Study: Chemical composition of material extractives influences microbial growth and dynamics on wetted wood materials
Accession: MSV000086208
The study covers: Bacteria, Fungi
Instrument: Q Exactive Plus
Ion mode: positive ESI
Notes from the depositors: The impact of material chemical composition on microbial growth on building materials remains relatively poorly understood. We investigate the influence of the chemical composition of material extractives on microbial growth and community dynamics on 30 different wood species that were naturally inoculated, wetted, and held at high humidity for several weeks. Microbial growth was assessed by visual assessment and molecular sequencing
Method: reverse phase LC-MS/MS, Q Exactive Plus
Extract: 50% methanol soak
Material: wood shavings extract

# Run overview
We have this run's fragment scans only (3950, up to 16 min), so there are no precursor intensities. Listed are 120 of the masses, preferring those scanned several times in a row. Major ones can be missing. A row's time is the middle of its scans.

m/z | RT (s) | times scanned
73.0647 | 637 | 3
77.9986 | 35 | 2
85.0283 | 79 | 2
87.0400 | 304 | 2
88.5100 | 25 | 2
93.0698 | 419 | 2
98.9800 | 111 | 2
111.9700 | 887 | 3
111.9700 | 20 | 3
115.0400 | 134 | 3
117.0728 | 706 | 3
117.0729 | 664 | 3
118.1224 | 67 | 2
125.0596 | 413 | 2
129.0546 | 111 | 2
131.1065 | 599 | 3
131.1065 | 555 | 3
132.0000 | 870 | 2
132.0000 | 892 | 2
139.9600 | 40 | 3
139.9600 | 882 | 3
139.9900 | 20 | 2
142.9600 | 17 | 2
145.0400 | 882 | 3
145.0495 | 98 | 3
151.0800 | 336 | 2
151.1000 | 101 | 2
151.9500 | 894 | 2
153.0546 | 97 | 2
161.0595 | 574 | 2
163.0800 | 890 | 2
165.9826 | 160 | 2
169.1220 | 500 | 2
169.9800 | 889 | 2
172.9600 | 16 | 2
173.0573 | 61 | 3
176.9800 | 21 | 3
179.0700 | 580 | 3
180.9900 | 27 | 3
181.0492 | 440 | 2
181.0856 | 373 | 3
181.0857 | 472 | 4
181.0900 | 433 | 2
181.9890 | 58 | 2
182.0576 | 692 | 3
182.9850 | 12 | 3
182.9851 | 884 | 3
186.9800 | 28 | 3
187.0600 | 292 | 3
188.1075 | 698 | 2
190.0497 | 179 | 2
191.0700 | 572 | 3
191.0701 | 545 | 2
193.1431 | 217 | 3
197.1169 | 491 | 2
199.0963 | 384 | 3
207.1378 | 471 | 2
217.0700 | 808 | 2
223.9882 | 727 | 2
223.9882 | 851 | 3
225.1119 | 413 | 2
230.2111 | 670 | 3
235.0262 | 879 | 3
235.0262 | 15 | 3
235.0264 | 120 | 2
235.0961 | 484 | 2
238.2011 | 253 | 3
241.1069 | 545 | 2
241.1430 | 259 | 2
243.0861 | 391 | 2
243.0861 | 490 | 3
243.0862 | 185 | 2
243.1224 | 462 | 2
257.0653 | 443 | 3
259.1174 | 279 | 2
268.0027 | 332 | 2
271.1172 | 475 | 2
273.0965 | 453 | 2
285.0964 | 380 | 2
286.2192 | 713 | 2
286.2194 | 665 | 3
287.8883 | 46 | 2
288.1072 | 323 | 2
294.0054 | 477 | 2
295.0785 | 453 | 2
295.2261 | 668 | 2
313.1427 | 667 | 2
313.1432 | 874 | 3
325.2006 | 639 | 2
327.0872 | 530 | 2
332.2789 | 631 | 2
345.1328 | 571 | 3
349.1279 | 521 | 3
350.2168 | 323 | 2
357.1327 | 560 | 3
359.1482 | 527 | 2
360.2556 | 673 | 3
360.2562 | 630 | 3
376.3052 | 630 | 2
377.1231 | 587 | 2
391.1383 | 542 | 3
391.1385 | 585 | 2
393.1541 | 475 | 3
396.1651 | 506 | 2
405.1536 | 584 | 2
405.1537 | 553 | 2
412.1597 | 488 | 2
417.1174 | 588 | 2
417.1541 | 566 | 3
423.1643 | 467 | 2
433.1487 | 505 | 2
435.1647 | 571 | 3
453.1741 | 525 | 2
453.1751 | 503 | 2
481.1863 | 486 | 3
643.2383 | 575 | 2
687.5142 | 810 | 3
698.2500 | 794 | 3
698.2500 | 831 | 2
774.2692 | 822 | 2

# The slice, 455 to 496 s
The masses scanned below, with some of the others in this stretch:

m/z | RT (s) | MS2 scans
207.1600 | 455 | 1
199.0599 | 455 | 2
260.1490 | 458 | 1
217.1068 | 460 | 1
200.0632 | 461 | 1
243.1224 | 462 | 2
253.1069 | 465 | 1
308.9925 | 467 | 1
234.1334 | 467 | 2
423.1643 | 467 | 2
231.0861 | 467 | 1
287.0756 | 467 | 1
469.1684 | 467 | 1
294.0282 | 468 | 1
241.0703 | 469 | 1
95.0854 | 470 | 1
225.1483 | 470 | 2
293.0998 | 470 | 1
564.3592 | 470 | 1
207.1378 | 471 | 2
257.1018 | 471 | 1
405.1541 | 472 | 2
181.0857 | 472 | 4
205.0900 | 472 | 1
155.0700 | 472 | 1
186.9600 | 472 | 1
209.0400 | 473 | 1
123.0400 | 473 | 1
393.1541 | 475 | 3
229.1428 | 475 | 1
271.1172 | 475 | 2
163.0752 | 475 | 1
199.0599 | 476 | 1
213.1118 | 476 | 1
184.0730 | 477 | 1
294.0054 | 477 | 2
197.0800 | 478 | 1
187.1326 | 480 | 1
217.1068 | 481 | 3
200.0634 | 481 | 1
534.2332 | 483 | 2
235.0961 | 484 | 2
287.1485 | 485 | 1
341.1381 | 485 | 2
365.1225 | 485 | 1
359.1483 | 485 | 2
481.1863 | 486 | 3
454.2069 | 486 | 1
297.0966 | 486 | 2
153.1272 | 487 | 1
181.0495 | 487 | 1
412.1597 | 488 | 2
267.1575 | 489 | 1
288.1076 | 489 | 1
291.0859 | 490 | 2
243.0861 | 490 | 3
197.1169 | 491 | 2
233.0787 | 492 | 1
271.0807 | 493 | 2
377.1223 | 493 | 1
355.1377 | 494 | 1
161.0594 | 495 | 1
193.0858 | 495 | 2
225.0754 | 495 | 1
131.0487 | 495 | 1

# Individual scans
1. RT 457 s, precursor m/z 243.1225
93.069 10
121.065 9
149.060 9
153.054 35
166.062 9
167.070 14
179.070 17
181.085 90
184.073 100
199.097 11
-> Level 4: C12H18O5 | [M+H]+.
Peaks: 199.097: C10H15O4+ loss of C2H4O; 181.085: C10H13O3+ loss of C2H6O2; 179.070: C10H11O3+; 167.070: C9H11O3+ loss of C3H8O2; 153.054: C8H9O3+ loss of C4H10O2; 149.060: C9H9O2+; 121.065: C8H9O+; 93.069: C7H9+

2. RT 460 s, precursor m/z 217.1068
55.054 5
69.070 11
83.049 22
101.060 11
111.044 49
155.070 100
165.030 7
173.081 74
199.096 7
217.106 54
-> Composition C10H17O5+; not identified further.
Peaks: 217.106: C10H17O5+ (precursor); 199.096: C10H15O4+ loss of H2O; 173.081: C8H13O4+ loss of C2H4O; 155.070: C8H11O3+ loss of C2H6O2; 111.044: C6H7O2+; 101.060: C5H9O2+; 83.049: C5H7O+; 69.070: C5H9+; 55.054: C4H7+

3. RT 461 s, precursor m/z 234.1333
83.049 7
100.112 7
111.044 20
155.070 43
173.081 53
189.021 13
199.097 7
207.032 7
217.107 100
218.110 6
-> Composition C10H20NO5+; not identified further.
Peaks: 217.107: C10H17O5+ loss of NH3; 199.097: C10H15O4+ loss of H2O + NH3; 173.081: C8H13O4+ loss of C2H7NO; 155.070: C8H11O3+; 111.044: C6H7O2+; 83.049: C5H7O+

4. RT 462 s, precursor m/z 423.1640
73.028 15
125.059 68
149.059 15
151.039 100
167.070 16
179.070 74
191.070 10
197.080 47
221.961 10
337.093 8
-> Composition C21H27O9+; not identified further.
Peaks: 337.093: C16H17O8+ loss of C5H10O; 197.080: C10H13O4+; 191.070: C11H11O3+; 179.070: C10H11O3+; 167.070: C9H11O3+; 151.039: C8H7O3+; 149.059: C9H9O2+; 125.059: C7H9O2+; 73.028: C3H5O2+

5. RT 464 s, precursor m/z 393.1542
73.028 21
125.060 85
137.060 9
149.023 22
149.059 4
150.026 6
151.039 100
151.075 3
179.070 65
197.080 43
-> Composition C20H25O8+; not identified further. Likely class: Organooxygen compounds.
Peaks: 197.080: C10H13O4+; 179.070: C10H11O3+; 151.039: C8H7O3+; 149.023: C8H5O3+; 137.060: C8H9O2+; 125.060: C7H9O2+; 73.028: C3H5O2+

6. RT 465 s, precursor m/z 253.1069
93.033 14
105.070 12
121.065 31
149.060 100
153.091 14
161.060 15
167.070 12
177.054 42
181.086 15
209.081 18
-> Likely formula C13H16O5 ([M+H]+, ion C13H17O5+).
Candidates for C13H16O5 [M+H]+, with the chance of each: Microsphaerophthalide A, CCOCc1c(O)c(C)c(OC)c2c1COC2=O: 7%; Cc1c(O)cc(CC(=O)CC(C)O)c(C=O)c1O: 3%; something else: 90%
Peaks: 209.081: C11H13O4+ loss of C2H4O; 181.086: C10H13O3+ loss of C3H4O2; 177.054: C10H9O3+ loss of C3H8O2; 167.070: C9H11O3+ loss of C4H6O2; 161.060: C10H9O2+ loss of C3H8O3; 153.091: C9H13O2+; 149.060: C9H9O2+; 121.065: C8H9O+; 105.070: C8H9+; 93.033: C6H5O+

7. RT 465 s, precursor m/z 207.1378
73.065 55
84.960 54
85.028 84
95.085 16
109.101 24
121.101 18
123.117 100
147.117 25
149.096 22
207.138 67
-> Likely formula C13H18O2 ([M+H]+, ion C13H19O2+).
Peaks: 207.138: C13H19O2+ (precursor); 149.096: C10H13O+ loss of C3H6O; 147.117: C11H15+ loss of C2H4O2; 123.117: C9H15+ loss of C4H4O2; 121.101: C9H13+ loss of C4H6O2; 109.101: C8H13+ loss of C5H6O2; 95.085: C7H11+; 85.028: C4H5O2+; 73.065: C4H9O+

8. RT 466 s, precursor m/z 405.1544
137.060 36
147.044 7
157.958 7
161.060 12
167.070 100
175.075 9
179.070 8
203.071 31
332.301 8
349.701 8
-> Tentative composition C21H25O8+.
Peaks: 203.071: C12H11O3+; 179.070: C10H11O3+; 175.075: C11H11O2+; 167.070: C9H11O3+; 161.060: C10H9O2+; 147.044: C9H7O2+; 137.060: C8H9O2+

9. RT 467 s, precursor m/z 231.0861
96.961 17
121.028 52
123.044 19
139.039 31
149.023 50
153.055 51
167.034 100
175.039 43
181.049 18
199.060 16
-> Likely formula C10H14O6 ([M+H]+, ion C10H15O6+).
Peaks: 199.060: C9H11O5+ loss of CH4O; 181.049: C9H9O4+; 167.034: C8H7O4+; 153.055: C8H9O3+ loss of C2H6O3; 149.023: C8H5O3+; 139.039: C7H7O3+ loss of C3H8O3; 123.044: C7H7O2+; 121.028: C7H5O2+

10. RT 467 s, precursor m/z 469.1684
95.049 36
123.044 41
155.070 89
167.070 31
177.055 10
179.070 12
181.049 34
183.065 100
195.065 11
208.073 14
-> Likely formula C22H28O11 ([M+H]+, ion C22H29O11+).
Candidates for C22H28O11 [M+H]+, with the chance of each: COc1cc(C(=O)C(CO)Oc2c(OC)cc(C(O)C(O)CO)cc2OC)cc(OC)c1O (in silico): 13%; something else: 87%
Peaks: 195.065: C10H11O4+; 183.065: C9H11O4+; 181.049: C9H9O4+; 179.070: C10H11O3+; 177.055: C10H9O3+; 167.070: C9H11O3+; 155.070: C8H11O3+; 123.044: C7H7O2+; 95.049: C6H7O+

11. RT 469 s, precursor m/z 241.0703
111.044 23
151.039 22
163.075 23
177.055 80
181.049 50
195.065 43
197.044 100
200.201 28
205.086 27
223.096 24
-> Composition C11H13O6+; not identified further. May be an in-source fragment.
Peaks: 197.044: C9H9O5+ loss of C2H4O; 195.065: C10H11O4+ loss of CH2O2; 181.049: C9H9O4+ loss of C2H4O2; 177.055: C10H9O3+ loss of CH2O2 + H2O; 163.075: C10H11O2+ loss of CH2O4; 151.039: C8H7O3+ loss of C3H6O3; 111.044: C6H7O2+

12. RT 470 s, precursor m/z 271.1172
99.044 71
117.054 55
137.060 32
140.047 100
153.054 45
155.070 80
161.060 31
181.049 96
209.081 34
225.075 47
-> Likely formula C13H18O6 ([M+H]+, ion C13H19O6+).
Peaks: 225.075: C11H13O5+ loss of C2H6O; 209.081: C11H13O4+ loss of C2H6O2; 181.049: C9H9O4+ loss of C4H10O2; 161.060: C10H9O2+; 155.070: C8H11O3+; 153.054: C8H9O3+; 137.060: C8H9O2+; 117.054: C5H9O3+; 99.044: C5H7O2+

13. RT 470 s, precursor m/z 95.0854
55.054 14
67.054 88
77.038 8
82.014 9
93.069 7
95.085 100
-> Composition C7H11+; not identified further.
Peaks: 95.085: C7H11+ (precursor); 67.054: C5H7+ loss of C2H4; 55.054: C4H7+ loss of C3H4

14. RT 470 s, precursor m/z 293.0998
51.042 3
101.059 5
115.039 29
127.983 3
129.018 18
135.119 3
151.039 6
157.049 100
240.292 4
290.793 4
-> Elutes with scan 12, and the two masses fit one molecule, C13H18O6, as [M+H]+ there and [M+Na]+ here. So this ion is probably C13H18NaO6+.
Peaks: 157.049: C7H9O4+; 151.039: C8H7O3+; 129.018: C5H5O4+; 115.039: C5H7O3+; 101.059: C5H9O2+

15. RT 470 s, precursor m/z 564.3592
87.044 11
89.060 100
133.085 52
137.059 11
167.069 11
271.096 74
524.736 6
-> [M+NH4]+ of C24H50O13; best candidate, uncertain: dodecaethylene glycol, OCCOCCOCCOCCOCCOCCOCCOCCOCCOCCOCCOCCO. Likely class: Organooxygen compounds.
Candidates for C24H50O13 [M+NH4]+, with the chance of each: dodecaethylene glycol, OCCOCCOCCOCCOCCOCCOCCOCCOCCOCCOCCOCCO: 68%; OCCOCCOCCOCCOCCOCCCCOCCOCCOCCOCCOCCOO: 4%; something else: 28%
Peaks: 271.096: C16H15O4+; 167.069: C9H11O3+; 137.059: C8H9O2+; 133.085: C6H13O3+; 89.060: C4H9O2+; 87.044: C4H7O2+

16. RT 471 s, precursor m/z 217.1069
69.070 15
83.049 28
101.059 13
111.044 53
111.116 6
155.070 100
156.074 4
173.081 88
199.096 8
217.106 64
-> Composition C10H17O5+; not identified further.
Peaks: 217.106: C10H17O5+ (precursor); 199.096: C10H15O4+ loss of H2O; 173.081: C8H13O4+ loss of C2H4O; 155.070: C8H11O3+ loss of C2H6O2; 111.116: C8H15+; 111.044: C6H7O2+; 101.059: C5H9O2+; 83.049: C5H7O+; 69.070: C5H9+

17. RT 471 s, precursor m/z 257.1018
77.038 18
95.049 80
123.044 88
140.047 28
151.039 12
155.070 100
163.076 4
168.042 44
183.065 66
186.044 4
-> Likely formula C12H16O6 ([M+H]+, ion C12H17O6+).
Candidates for C12H16O6 [M+H]+, with the chance of each: 4-(2,3-dihydroxypropoxy)-3,5-dimethoxybenzaldehyde, COc1cc(C=O)cc(OC)c1OCC(O)CO: 31%; COc1cc(C=O)cc(OC)c1OC(CO)CO (in silico): 4%; something else: 65%
Peaks: 183.065: C9H11O4+ loss of C3H6O2; 155.070: C8H11O3+; 151.039: C8H7O3+; 123.044: C7H7O2+; 95.049: C6H7O+; 77.038: C6H5+

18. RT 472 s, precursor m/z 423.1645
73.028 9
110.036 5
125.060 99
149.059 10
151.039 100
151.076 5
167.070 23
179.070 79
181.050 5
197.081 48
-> Composition C21H27O9+; not identified further.
Peaks: 197.081: C10H13O4+; 181.050: C9H9O4+; 179.070: C10H11O3+; 167.070: C9H11O3+; 151.076: C9H11O2+; 151.039: C8H7O3+; 149.059: C9H9O2+; 125.060: C7H9O2+; 73.028: C3H5O2+

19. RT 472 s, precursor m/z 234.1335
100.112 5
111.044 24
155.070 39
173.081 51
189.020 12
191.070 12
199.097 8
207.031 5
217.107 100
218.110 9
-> Composition C10H20NO5+; not identified further.
Peaks: 217.107: C10H17O5+ loss of NH3; 199.097: C10H15O4+ loss of H2O + NH3; 173.081: C8H13O4+ loss of C2H7NO; 155.070: C8H11O3+; 111.044: C6H7O2+

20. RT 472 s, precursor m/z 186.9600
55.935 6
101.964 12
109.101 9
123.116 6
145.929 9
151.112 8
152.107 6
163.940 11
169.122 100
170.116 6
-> Likely inorganic or metal-containing ion. A better scan would help confirm this.

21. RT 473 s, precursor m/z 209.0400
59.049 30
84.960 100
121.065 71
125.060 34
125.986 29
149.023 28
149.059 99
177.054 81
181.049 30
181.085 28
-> Unassigned.

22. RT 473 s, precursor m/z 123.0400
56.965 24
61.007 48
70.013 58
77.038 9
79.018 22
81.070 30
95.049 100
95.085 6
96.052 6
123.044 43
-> No confident match or formula.

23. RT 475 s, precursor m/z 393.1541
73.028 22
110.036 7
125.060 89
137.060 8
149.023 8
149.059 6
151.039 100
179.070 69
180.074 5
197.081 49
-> Composition C20H25O8+; not identified further. Likely class: Organooxygen compounds.
Peaks: 197.081: C10H13O4+; 179.070: C10H11O3+; 151.039: C8H7O3+; 149.059: C9H9O2+; 149.023: C8H5O3+; 137.060: C8H9O2+; 125.060: C7H9O2+; 73.028: C3H5O2+

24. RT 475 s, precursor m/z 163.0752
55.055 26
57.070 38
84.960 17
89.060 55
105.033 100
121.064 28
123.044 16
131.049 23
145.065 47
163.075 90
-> Composition C10H11O2+; not identified further.
Peaks: 163.075: C10H11O2+ (precursor); 145.065: C10H9O+ loss of H2O; 131.049: C9H7O+ loss of CH4O; 123.044: C7H7O2+ loss of C3H4; 121.064: C8H9O+ loss of C2H2O; 105.033: C7H5O+ loss of C3H6O; 55.055: C4H7+

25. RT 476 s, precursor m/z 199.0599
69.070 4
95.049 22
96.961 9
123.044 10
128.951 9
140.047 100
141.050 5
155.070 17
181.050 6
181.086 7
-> Level 3: C9H10O5 | [M+H]+ | Syringic acid or isomer | COc1cc(C(=O)O)cc(OC)c1O. (Benzenoids / Benzene and substituted derivatives).
Peaks: 181.050: C9H9O4+ loss of H2O; 155.070: C8H11O3+ loss of CO2; 123.044: C7H7O2+ loss of C2H4O3; 95.049: C6H7O+

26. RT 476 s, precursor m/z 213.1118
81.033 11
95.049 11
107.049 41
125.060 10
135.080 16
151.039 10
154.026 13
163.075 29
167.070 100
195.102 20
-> Composition C11H17O4+; not identified further. Likely class: Phenols.
Peaks: 195.102: C11H15O3+ loss of H2O; 167.070: C9H11O3+ loss of C2H6O; 163.075: C10H11O2+; 151.039: C8H7O3+; 135.080: C9H11O+ loss of C2H6O3; 125.060: C7H9O2+ loss of C4H8O2; 107.049: C7H7O+; 95.049: C6H7O+; 81.033: C5H5O+

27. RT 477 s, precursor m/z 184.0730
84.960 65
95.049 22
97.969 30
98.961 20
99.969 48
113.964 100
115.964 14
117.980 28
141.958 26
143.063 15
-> Tentative composition C5H15NO4P+. The call may need more than this one scan. Much of the strong signal is not assigned to this ion.

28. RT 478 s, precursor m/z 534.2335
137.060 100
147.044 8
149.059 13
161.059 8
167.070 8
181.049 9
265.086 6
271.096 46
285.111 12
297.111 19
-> Likely formula C27H32O10 ([M+NH4]+, ion C27H36NO10+). Likely class: Dibenzylbutane lignans.
Candidates for C27H32O10 [M+NH4]+, with the chance of each: COc1cc(C(O)C(CO)Oc2ccc(C(O)C(CO)c3ccc(O)c(OC)c3)cc2OC)ccc1O: 44%; COc1cc(C(O)C(CO)Oc2ccc(C(O)C(CO)Oc3ccccc3OC)cc2OC)ccc1O: 6%; something else: 50%
Peaks: 297.111: C18H17O4+; 285.111: C17H17O4+; 271.096: C16H15O4+; 265.086: C17H13O3+; 181.049: C9H9O4+; 167.070: C9H11O3+; 161.059: C10H9O2+; 149.059: C9H9O2+; 147.044: C9H7O2+; 137.060: C8H9O2+

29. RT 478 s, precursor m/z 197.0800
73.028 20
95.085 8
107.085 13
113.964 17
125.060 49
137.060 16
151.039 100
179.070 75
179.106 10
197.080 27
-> Composition C10H13O4+; not identified further.
Peaks: 197.080: C10H13O4+ (precursor); 179.070: C10H11O3+ loss of H2O; 151.039: C8H7O3+ loss of C2H6O; 137.060: C8H9O2+ loss of C2H4O2; 125.060: C7H9O2+ loss of C3H4O2; 107.085: C8H11+ loss of C2H2O4; 95.085: C7H11+; 73.028: C3H5O2+

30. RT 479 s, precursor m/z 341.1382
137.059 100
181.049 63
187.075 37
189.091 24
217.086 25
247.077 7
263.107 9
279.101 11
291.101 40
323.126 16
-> Composition C20H21O5+; not identified further. Likely class: Furanoid lignans.
Peaks: 323.126: C20H19O4+ loss of H2O; 291.101: C19H15O3+; 279.101: C18H15O3+ loss of C2H6O2; 263.107: C18H15O2+ loss of C2H6O3; 247.077: C17H11O2+; 217.086: C13H13O3+; 189.091: C12H13O2+; 187.075: C12H11O2+; 181.049: C9H9O4+; 137.059: C8H9O2+

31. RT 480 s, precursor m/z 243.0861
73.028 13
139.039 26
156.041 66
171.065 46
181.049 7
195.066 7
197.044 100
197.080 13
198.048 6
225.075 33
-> Likely formula C11H14O6 ([M+H]+, ion C11H15O6+). Likely class: Organooxygen compounds.
Peaks: 225.075: C11H13O5+ loss of H2O; 197.080: C10H13O4+ loss of CH2O2; 197.044: C9H9O5+ loss of C2H6O; 195.066: C10H11O4+ loss of CH4O2; 181.049: C9H9O4+ loss of C2H6O2; 171.065: C8H11O4+ loss of C3H4O2; 139.039: C7H7O3+; 73.028: C3H5O2+

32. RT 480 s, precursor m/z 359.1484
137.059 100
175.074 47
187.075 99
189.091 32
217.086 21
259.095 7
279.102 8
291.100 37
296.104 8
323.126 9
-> [M+H]+ of C20H22O6; a weak lead is pinoresinol, COc1cc(C2OCC3C(c4ccc(O)c(OC)c4)OCC23)ccc1O or something close to it.
Candidates for C20H22O6 [M+H]+, with the chance of each: pinoresinol, COc1cc(C2OCC3C(c4ccc(O)c(OC)c4)OCC23)ccc1O: 28%; COc1cc(C2c3cc(O)c(OC)cc3CC3C(O)OCC23)ccc1O: 8%; COc1ccc(C2OCC3C(c4ccc(OC)c(O)c4)OCC23)cc1O: 4%; COc1ccc(C2OCC3C(c4ccc(O)c(OC)c4)OCC23)cc1O: 4%; something else: 56%
Peaks: 323.126: C20H19O4+ loss of 2 H2O; 291.100: C19H15O3+; 279.102: C18H15O3+; 259.095: C15H15O4+; 217.086: C13H13O3+; 189.091: C12H13O2+; 187.075: C12H11O2+; 175.074: C11H11O2+; 137.059: C8H9O2+

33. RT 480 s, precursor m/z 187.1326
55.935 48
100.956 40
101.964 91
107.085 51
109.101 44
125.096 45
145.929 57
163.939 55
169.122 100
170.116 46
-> Likely formula C10H18O3 ([M+H]+, ion C10H19O3+). Much of the strong signal is not assigned to this ion.

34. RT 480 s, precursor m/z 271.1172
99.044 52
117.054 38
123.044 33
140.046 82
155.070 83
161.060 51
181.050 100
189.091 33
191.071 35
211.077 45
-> Likely formula C13H18O6 ([M+H]+, ion C13H19O6+).
Peaks: 191.071: C11H11O3+; 189.091: C12H13O2+; 181.050: C9H9O4+ loss of C4H10O2; 161.060: C10H9O2+; 155.070: C8H11O3+; 123.044: C7H7O2+; 117.054: C5H9O3+; 99.044: C5H7O2+

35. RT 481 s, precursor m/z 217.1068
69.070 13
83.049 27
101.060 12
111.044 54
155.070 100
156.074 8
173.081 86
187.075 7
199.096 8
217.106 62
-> Composition C10H17O5+; not identified further.
Peaks: 217.106: C10H17O5+ (precursor); 199.096: C10H15O4+ loss of H2O; 173.081: C8H13O4+ loss of C2H4O; 155.070: C8H11O3+ loss of C2H6O2; 111.044: C6H7O2+; 101.060: C5H9O2+; 83.049: C5H7O+; 69.070: C5H9+

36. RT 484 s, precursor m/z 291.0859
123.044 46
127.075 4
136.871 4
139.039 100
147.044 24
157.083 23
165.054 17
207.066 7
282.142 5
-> Putatively epicatechin (C15H14O6, [M+H]+): Oc1cc(O)c2c(c1)OC(c1ccc(O)c(O)c1)C(O)C2 Ambiguous: 3`,4,4`,5,7-Pentahydroxyflavan (Oc1cc(O)c2c(c1)OC(c1ccc(O)c(O)c1)CC2O) fits too. (Flavonoids).
Peaks: 207.066: C11H11O4+ loss of C4H4O2; 165.054: C9H9O3+; 147.044: C9H7O2+; 139.039: C7H7O3+; 123.044: C7H7O2+

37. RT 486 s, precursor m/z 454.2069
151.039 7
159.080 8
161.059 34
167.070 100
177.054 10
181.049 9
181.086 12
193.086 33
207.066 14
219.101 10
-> Tentative composition C22H32NO9+.
Peaks: 219.101: C13H15O3+; 207.066: C11H11O4+; 193.086: C11H13O3+; 181.086: C10H13O3+; 181.049: C9H9O4+; 177.054: C10H9O3+; 167.070: C9H11O3+; 161.059: C10H9O2+; 159.080: C11H11O+; 151.039: C8H7O3+

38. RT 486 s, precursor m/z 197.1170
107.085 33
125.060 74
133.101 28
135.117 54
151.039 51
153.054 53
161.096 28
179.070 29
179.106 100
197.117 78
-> Composition C11H17O3+; not identified further.
Peaks: 197.117: C11H17O3+ (precursor); 179.106: C11H15O2+ loss of H2O; 161.096: C11H13O+ loss of 2 H2O; 153.054: C8H9O3+ loss of C3H8; 135.117: C10H15+ loss of CH2O3; 133.101: C10H13+ loss of CH2O2 + H2O; 125.060: C7H9O2+ loss of C4H8O; 107.085: C8H11+ loss of C3H6O3

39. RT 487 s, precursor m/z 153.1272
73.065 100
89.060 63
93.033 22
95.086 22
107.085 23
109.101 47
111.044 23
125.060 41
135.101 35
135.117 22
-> Likely formula C10H16O ([M+H]+, ion C10H17O+).
Candidates for C10H16O [M+H]+, with the chance of each: 1(7),8-p-Menthadien-2-ol, C=C1CCC(C(=C)C)CC1O: 6%; Myrtenol, CC1(C)C2CC=C(CO)C1C2: 6%; Verbenol, CC1=CC(O)C2CC1C2(C)C: 6%; Pinocarveol, C=C1C(O)CC2CC1C2(C)C: 6%; something else: 76%
Peaks: 135.117: C10H15+ loss of H2O; 109.101: C8H13+ loss of C2H4O; 107.085: C8H11+ loss of C2H6O; 95.086: C7H11+ loss of C3H6O; 73.065: C4H9O+ loss of C6H8

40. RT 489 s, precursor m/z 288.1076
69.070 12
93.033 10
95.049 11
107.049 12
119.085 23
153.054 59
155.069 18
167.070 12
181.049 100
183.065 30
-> Tentative composition C12H18NO7+.
Peaks: 183.065: C9H11O4+; 181.049: C9H9O4+; 167.070: C9H11O3+; 155.069: C8H11O3+; 153.054: C8H9O3+; 119.085: C9H11+; 107.049: C7H7O+; 95.049: C6H7O+; 93.033: C6H5O+; 69.070: C5H9+

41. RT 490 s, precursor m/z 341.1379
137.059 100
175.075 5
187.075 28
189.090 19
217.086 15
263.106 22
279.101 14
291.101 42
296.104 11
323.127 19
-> Appears at about the same time as scan 32, and together they fit one molecule, C20H22O6, as [M+H]+ there and [M+H-H2O]+ here. So this ion is probably C20H21O5+.
Peaks: 323.127: C20H19O4+ loss of H2O; 291.101: C19H15O3+; 279.101: C18H15O3+ loss of C2H6O2; 263.106: C18H15O2+ loss of C2H6O3; 217.086: C13H13O3+; 189.090: C12H13O2+; 187.075: C12H11O2+; 175.075: C11H11O2+; 137.059: C8H9O2+

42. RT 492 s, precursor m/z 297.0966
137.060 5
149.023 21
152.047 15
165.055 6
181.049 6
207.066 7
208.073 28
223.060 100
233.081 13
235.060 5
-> Likely formula C14H16O7 ([M+H]+, ion C14H17O7+).
Peaks: 235.060: C12H11O5+ loss of C2H6O2; 233.081: C13H13O4+ loss of CH2O2 + H2O; 223.060: C11H11O5+ loss of C3H6O2; 207.066: C11H11O4+ loss of C3H6O3; 181.049: C9H9O4+; 165.055: C9H9O3+; 149.023: C8H5O3+; 137.060: C8H9O2+

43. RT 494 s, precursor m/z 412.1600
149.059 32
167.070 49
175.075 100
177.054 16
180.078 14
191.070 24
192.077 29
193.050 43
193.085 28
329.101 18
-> Likely formula C19H22O9 ([M+NH4]+, ion C19H26NO9+).
Candidates for C19H22O9 [M+NH4]+, with the chance of each: COc1cc(C(=O)O)ccc1OC(CO)C(O)c1cc(OC)c(O)c(OC)c1 (in silico): 14%; something else: 86%
Peaks: 329.101: C18H17O6+; 193.085: C11H13O3+; 193.050: C10H9O4+; 191.070: C11H11O3+; 177.054: C10H9O3+; 175.075: C11H11O2+; 167.070: C9H11O3+; 149.059: C9H9O2+

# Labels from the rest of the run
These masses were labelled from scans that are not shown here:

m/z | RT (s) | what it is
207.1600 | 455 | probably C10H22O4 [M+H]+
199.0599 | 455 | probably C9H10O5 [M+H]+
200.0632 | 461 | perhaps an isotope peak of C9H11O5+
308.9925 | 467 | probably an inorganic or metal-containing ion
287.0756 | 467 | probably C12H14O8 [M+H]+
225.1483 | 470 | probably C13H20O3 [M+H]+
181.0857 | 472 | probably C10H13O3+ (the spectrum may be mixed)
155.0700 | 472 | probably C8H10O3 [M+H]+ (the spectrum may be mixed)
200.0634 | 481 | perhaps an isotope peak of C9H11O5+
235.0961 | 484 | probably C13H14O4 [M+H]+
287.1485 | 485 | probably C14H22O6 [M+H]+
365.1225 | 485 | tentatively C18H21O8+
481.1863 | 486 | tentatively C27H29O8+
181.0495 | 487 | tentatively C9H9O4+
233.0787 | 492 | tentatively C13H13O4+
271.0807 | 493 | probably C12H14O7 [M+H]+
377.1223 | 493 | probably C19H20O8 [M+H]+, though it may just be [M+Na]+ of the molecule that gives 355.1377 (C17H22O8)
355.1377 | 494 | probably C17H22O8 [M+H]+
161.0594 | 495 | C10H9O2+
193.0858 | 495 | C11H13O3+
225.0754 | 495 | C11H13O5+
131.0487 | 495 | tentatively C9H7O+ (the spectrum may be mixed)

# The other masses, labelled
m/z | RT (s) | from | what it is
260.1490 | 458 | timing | probably [M+NH4]+ of the molecule that gives 243.1224 (C12H18O5)
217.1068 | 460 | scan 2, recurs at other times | C10H17O5+ (perhaps background, or a peak's tail)
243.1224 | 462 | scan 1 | probably C12H18O5 [M+H]+
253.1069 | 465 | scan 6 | probably C13H16O5 [M+H]+
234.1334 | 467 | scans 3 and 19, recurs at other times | C10H20NO5+ (perhaps background, or a peak's tail)
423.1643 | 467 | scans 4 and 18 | C21H27O9+
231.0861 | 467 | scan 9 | probably C10H14O6 [M+H]+
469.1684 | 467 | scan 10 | probably C22H28O11 [M+H]+
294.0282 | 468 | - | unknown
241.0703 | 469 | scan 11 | C11H13O6+
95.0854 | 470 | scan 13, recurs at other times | C7H11+ (perhaps background, or a peak's tail)
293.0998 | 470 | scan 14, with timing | probably [M+Na]+ of the molecule that gives 271.1172 (C13H18O6)
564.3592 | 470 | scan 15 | tentatively dodecaethylene glycol, C24H50O13 [M+NH4]+, usually a lab contaminant
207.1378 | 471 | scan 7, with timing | probably [M+H-H2O]+ of the molecule that gives 225.1483 (C13H20O3)
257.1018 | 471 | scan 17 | probably C12H16O6 [M+H]+
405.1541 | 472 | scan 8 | tentatively C21H25O8+
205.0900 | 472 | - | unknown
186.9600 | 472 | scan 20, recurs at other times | probably an inorganic or metal-containing ion (perhaps background, or a peak's tail)
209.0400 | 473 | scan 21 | unknown
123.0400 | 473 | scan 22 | unknown
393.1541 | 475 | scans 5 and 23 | C20H25O8+
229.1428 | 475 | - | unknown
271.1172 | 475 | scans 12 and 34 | probably C13H18O6 [M+H]+
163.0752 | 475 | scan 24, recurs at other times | C10H11O2+ (perhaps background, or a peak's tail)
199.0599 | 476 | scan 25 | tentatively Syringic acid or an isomer, C9H10O5 [M+H]+
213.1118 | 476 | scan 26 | C11H17O4+
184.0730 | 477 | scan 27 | tentatively C5H15NO4P+ (the spectrum may be mixed)
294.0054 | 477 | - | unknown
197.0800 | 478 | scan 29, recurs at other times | C10H13O4+ (perhaps background, or a peak's tail)
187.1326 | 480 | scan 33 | probably C10H18O3 [M+H]+ (the spectrum may be mixed)
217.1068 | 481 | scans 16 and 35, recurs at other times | C10H17O5+ (perhaps background, or a peak's tail)
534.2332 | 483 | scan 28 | probably C27H32O10 [M+NH4]+
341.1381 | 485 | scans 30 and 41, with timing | probably [M+H-H2O]+ of the molecule that gives 359.1483 (tentatively pinoresinol or an isomer)
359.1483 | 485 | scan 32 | tentatively pinoresinol or an isomer, C20H22O6 [M+H]+
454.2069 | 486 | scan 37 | tentatively C22H32NO9+
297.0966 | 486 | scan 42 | probably C14H16O7 [M+H]+
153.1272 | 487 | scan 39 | probably C10H16O [M+H]+
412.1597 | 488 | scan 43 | probably C19H22O9 [M+NH4]+
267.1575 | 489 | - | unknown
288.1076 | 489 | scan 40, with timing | probably [M+NH4]+ of the molecule that gives 271.0807 (C12H14O7)
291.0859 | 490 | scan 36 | putatively epicatechin or an isomer, C15H14O6 [M+H]+
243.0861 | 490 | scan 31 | probably C11H14O6 [M+H]+
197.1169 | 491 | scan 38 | C11H17O3+

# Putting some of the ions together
- At 462 s, 2 masses probably come from one molecule, C12H18O5: 243.1224 [M+H]+ and 260.1490 [M+NH4]+.
- At 470 s, 2 masses probably come from one molecule, C13H20O3: 225.1483 [M+H]+ and 207.1378 [M+H-H2O]+.
- At 475 s, 2 masses probably come from one molecule, C13H18O6: 271.1172 [M+H]+ and 293.0998 [M+Na]+.
- At 485 s, 2 masses probably come from one molecule, tentatively pinoresinol or an isomer (C20H22O6): 359.1483 [M+H]+ and 341.1381 [M+H-H2O]+.
- At 493 s, 2 masses probably come from one molecule, C12H14O7: 271.0807 [M+H]+ and 288.1076 [M+NH4]+.